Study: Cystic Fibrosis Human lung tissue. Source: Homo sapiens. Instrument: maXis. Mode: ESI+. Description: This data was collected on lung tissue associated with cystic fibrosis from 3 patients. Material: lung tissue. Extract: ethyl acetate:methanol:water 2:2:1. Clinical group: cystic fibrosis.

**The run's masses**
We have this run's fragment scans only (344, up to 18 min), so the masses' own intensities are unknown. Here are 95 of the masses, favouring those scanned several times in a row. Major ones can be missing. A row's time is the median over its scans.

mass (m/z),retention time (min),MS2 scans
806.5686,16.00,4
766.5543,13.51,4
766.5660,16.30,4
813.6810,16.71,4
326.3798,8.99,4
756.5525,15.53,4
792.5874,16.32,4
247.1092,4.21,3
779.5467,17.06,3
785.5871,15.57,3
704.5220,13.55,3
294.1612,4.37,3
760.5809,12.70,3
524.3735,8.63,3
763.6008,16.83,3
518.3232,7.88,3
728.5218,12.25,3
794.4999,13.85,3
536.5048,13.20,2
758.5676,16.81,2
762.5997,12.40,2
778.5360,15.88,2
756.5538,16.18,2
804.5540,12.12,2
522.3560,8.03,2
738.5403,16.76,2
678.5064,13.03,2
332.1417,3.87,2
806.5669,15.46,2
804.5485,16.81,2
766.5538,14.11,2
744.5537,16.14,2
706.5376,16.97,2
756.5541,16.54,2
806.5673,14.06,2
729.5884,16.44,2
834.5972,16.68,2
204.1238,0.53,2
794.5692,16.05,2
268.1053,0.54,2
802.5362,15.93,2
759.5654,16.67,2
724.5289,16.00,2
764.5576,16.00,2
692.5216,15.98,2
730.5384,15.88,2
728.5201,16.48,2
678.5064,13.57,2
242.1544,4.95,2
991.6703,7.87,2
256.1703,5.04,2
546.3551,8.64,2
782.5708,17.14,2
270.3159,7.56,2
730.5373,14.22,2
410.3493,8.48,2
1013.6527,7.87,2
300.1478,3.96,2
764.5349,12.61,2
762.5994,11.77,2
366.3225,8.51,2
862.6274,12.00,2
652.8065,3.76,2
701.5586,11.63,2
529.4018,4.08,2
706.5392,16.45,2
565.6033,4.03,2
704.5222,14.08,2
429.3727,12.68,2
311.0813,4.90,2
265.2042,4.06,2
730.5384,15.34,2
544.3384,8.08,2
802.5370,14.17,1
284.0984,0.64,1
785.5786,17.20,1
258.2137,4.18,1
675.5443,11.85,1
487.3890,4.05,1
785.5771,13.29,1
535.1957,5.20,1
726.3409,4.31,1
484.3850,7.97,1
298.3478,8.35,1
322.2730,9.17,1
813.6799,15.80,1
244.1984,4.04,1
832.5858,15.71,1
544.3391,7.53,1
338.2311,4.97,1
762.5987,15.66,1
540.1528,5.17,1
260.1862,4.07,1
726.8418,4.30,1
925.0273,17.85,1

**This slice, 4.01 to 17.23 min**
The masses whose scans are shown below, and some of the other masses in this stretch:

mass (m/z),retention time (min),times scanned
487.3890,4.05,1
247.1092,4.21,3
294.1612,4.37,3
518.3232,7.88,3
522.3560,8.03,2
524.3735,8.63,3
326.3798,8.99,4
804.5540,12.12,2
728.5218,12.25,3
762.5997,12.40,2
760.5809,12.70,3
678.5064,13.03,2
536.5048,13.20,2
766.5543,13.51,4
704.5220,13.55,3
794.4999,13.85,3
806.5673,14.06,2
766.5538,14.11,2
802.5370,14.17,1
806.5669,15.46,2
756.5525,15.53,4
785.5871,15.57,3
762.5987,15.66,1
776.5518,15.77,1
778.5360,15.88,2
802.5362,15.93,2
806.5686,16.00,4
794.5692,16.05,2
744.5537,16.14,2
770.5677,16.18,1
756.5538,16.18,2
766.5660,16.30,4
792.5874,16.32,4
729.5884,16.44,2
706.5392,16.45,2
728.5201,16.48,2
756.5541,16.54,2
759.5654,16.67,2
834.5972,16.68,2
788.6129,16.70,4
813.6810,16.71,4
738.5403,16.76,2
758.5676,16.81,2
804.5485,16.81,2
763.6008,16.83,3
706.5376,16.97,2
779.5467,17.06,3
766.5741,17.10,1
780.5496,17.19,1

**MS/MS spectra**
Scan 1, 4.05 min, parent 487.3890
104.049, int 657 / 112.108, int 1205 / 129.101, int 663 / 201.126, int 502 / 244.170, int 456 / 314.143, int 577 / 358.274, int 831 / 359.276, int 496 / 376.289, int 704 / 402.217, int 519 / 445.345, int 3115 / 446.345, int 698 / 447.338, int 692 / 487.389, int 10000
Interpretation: [M]+ of C30H51N2O3; best candidate, uncertain: C=CC[N+]1(C2CC3C4CCC5CC(O)C(N6CCOCC6)CC5(C)C4CCC3(C)C2O)CCCC1. Estimated probability 0.60.
Possible structures for C30H51N2O3 [M]+ (probability):
C=CC[N+]1(C2CC3C4CCC5CC(O)C(N6CCOCC6)CC5(C)C4CCC3(C)C2O)CCCC1, p=60%
something else, p=40%
Peak formulas, by exact mass:
m/z 487.389 C30H51N2O3+ (precursor)
m/z 445.345 C27H45N2O3+ (loss of C3H6)
m/z 376.289 C23H38NO3+
m/z 359.276 C27H35+
m/z 358.274 C23H36NO2+
m/z 244.170 C16H22NO+
m/z 201.126 C14H17O+
m/z 129.101 C6H13N2O+
m/z 104.049 C7H6N+

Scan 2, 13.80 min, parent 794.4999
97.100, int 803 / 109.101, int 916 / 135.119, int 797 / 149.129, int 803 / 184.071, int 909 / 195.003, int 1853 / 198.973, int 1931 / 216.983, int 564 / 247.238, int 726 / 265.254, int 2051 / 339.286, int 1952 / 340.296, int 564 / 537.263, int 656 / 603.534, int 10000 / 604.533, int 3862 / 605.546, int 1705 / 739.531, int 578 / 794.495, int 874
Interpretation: By mass alone: 135.119 C10H15+, 97.100 C7H13+. Formula: undetermined. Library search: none.

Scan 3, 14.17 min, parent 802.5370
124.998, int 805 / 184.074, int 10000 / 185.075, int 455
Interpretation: Tentatively the lipid PC 38:8 (C46H76NO8P, [M+H]+). A better scan would help confirm this. Estimated probability 0.56.

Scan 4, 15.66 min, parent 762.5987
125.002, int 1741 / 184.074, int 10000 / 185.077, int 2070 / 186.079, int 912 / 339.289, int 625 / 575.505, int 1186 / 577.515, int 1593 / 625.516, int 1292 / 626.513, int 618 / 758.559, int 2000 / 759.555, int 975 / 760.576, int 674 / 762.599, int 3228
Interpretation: [M+H]+ of PC 34:0, C42H84NO8P (rule-based lipid annotation). Only the total of carbons and double bonds is known.
Peak formulas, by exact mass:
m/z 762.599 C42H85NO8P+ (precursor)
m/z 577.515 C37H69O4+
m/z 339.289 C21H39O3+

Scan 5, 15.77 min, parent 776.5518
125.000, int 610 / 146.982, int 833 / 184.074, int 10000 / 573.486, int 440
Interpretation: Tentative composition C45H79NO7P+. Estimated probability 0.63. Class: Glycerophospholipids.

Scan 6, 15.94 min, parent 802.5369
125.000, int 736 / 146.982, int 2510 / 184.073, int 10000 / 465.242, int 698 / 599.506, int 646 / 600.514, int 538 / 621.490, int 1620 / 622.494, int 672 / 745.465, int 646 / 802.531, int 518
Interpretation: Likely the lipid PC 38:8 (C46H76NO8P, [M+H]+). Estimated probability 0.88.
Peak formulas, by exact mass:
m/z 802.531 C46H77NO8P+ (precursor)
m/z 599.506 C39H67O4+
m/z 465.242 C25H38O6P+

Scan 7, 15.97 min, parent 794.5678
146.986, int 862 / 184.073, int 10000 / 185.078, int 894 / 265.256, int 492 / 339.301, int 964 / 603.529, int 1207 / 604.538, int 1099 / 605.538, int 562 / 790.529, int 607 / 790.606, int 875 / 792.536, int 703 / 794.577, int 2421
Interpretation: C45H81NO8P+; most likely C45H80NO8P as [M+H]+. No structure assigned. Estimated probability 0.72.
Peak formulas, by exact mass:
m/z 794.577 C45H81NO8P+ (precursor)
m/z 146.986 C4H4O4P+

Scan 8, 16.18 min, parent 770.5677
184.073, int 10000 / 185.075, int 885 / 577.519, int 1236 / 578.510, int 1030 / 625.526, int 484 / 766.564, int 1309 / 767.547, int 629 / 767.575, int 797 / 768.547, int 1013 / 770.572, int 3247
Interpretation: Tentative composition C43H81NO8P+. Estimated probability 0.77.

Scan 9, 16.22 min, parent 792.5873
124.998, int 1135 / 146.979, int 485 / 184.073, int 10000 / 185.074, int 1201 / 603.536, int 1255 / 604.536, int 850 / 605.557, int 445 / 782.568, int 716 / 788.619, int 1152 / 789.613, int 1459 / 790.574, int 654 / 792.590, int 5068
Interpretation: C46H83NO7P+; most likely C46H82NO7P as [M+H]+. No structure assigned. Estimated probability 0.86. Class: Glycerophospholipids.
Peak formulas, by exact mass:
m/z 792.590 C46H83NO7P+ (precursor)
m/z 605.557 C39H73O4+
m/z 603.536 C39H71O4+

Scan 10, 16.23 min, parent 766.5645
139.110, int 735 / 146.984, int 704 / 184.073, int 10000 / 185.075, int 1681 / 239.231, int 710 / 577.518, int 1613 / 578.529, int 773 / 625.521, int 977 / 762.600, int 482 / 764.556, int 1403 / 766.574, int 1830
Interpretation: C40H81NO10P+; most likely C40H80NO10P as [M+H]+. No structure assigned. Estimated probability 0.82. Class: Glycerophospholipids. A better scan would help confirm this.
Peak formulas, by exact mass:
m/z 625.521 C34H74O7P+
m/z 578.529 C33H73NO4P+
m/z 146.984 C4H4O4P+

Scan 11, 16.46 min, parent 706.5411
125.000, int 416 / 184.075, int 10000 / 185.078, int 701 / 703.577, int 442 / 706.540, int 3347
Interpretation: Lipid: PC 30:0 (C38H76NO8P, [M+H]+).

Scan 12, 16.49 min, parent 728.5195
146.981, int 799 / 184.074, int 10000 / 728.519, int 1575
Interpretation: Appears at about the same time as scan 11, and together they fit one molecule, C38H76NO8P, as [M+H]+ there and [M+Na]+ here. Without that clue: C40H75NO8P+; most likely C40H74NO8P as [M+H]+. No structure assigned. Estimated probability 0.85. Class: Glycerophospholipids. A better scan would help confirm this.

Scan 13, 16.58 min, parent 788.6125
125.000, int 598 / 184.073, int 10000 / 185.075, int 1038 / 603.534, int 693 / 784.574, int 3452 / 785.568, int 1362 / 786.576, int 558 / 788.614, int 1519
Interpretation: Tentative composition C44H85NO8P+. What was isolated is the M+2 isotope of that ion. Estimated probability 0.85.

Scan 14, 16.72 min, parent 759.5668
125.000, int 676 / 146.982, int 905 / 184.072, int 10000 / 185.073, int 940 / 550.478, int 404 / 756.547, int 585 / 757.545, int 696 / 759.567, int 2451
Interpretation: Likely the lipid PC 34:2 (C42H80NO8P, [M+H]+). What was isolated is the M+1 isotope of that ion. Estimated probability 0.73.

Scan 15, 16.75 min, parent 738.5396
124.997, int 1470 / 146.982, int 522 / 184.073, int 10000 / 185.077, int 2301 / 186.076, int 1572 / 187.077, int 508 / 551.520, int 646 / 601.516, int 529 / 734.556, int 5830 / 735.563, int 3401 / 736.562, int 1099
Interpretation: Tentative composition C42H77NO7P+.

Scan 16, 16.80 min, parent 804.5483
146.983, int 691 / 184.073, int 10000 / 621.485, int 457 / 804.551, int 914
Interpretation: Likely the lipid PC 38:7 (C46H78NO8P, [M+H]+). A better scan would help confirm this. Estimated probability 0.73.
Peak formulas, by exact mass:
m/z 804.551 C46H79NO8P+ (precursor)
m/z 146.983 C4H4O4P+

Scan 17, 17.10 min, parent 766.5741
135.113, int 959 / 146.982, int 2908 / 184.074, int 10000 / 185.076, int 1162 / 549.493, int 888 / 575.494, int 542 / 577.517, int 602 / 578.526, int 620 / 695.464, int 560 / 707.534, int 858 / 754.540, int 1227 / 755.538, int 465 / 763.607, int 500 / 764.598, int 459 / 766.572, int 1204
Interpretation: Tentative composition C44H81NO7P+. Estimated probability 0.81. Class: Glycerophospholipids. A better scan would help confirm this.
Peak formulas, by exact mass:
m/z 766.572 C44H81NO7P+ (precursor)
m/z 707.534 C42H76O6P+ (loss of C2H5NO)
m/z 549.493 C35H65O4+

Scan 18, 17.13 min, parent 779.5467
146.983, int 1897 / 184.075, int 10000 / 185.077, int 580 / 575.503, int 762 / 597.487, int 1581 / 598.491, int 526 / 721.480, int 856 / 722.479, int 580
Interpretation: Tentative composition C44H77NO8P+. What was isolated is the M+1 isotope of that ion. Estimated probability 0.51.

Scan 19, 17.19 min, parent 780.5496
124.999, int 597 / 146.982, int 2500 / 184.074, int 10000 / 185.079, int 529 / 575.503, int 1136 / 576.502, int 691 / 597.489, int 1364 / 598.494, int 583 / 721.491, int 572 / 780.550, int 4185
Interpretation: Tentative composition C42H80NNaO8P+. Estimated probability 0.62. Class: Glycerophospholipids.
Peak formulas, by exact mass:
m/z 780.550 C42H80NNaO8P+ (precursor)
m/z 146.982 C2H5NaO4P+

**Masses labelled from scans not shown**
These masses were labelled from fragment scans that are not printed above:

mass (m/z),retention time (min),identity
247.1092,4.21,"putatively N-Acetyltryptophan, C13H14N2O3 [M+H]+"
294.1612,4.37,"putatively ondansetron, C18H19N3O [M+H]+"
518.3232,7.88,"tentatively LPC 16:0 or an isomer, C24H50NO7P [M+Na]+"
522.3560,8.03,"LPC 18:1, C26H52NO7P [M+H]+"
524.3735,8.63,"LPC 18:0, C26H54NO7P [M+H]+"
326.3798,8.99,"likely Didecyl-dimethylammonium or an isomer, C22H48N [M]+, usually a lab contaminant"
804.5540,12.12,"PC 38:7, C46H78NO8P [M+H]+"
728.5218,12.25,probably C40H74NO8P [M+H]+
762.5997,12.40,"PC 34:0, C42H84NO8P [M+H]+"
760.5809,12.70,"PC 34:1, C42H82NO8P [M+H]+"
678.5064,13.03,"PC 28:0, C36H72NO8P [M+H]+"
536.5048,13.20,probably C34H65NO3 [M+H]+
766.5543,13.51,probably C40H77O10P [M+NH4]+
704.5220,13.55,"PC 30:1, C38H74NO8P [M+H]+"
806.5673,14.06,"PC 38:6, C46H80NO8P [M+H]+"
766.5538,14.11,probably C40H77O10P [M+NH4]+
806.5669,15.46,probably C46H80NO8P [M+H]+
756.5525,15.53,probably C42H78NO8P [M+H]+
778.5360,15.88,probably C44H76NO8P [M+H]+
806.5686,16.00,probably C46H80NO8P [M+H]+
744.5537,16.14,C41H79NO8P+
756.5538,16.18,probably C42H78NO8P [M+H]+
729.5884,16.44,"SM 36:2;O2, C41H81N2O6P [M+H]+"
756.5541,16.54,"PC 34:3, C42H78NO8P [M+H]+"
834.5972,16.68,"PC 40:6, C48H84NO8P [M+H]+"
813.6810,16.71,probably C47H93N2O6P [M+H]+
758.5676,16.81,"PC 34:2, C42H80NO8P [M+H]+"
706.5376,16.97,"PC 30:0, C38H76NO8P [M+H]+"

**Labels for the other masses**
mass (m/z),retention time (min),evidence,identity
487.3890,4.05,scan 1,"tentatively C=CC[N+]1(C2CC3C4CCC5CC(O)C(N6CCOCC6)CC5(C)C4CCC3(C)C2O)CCCC1, C30H51N2O3 [M]+"
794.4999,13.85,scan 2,unknown
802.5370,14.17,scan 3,"tentatively PC 38:8, C46H76NO8P [M+H]+"
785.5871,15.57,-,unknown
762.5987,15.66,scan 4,"PC 34:0, C42H84NO8P [M+H]+"
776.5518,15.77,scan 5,tentatively C45H79NO7P+
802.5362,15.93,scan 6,"likely PC 38:8, C46H76NO8P [M+H]+"
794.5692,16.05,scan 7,probably C45H80NO8P [M+H]+
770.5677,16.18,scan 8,tentatively C43H81NO8P+
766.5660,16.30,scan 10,probably C40H80NO10P [M+H]+
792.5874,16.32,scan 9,probably C46H82NO7P [M+H]+
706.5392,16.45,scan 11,"PC 30:0, C38H76NO8P [M+H]+"
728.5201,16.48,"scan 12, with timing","probably C40H74NO8P [M+H]+, though it may just be [M+Na]+ of the molecule that gives 706.5392 (PC 30:0)"
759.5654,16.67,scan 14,perhaps an isotope peak of C42H81NO8P+
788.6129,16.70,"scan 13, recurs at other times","perhaps an isotope peak of C44H85NO8P+ (perhaps background, or a peak's tail)"
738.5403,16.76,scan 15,tentatively C42H77NO7P+
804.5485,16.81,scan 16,"likely PC 38:7, C46H78NO8P [M+H]+"
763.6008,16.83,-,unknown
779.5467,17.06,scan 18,perhaps an isotope peak of C44H77NO8P+
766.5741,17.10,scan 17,tentatively C44H81NO7P+
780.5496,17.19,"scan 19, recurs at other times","tentatively C42H80NNaO8P+ (perhaps background, or a peak's tail)"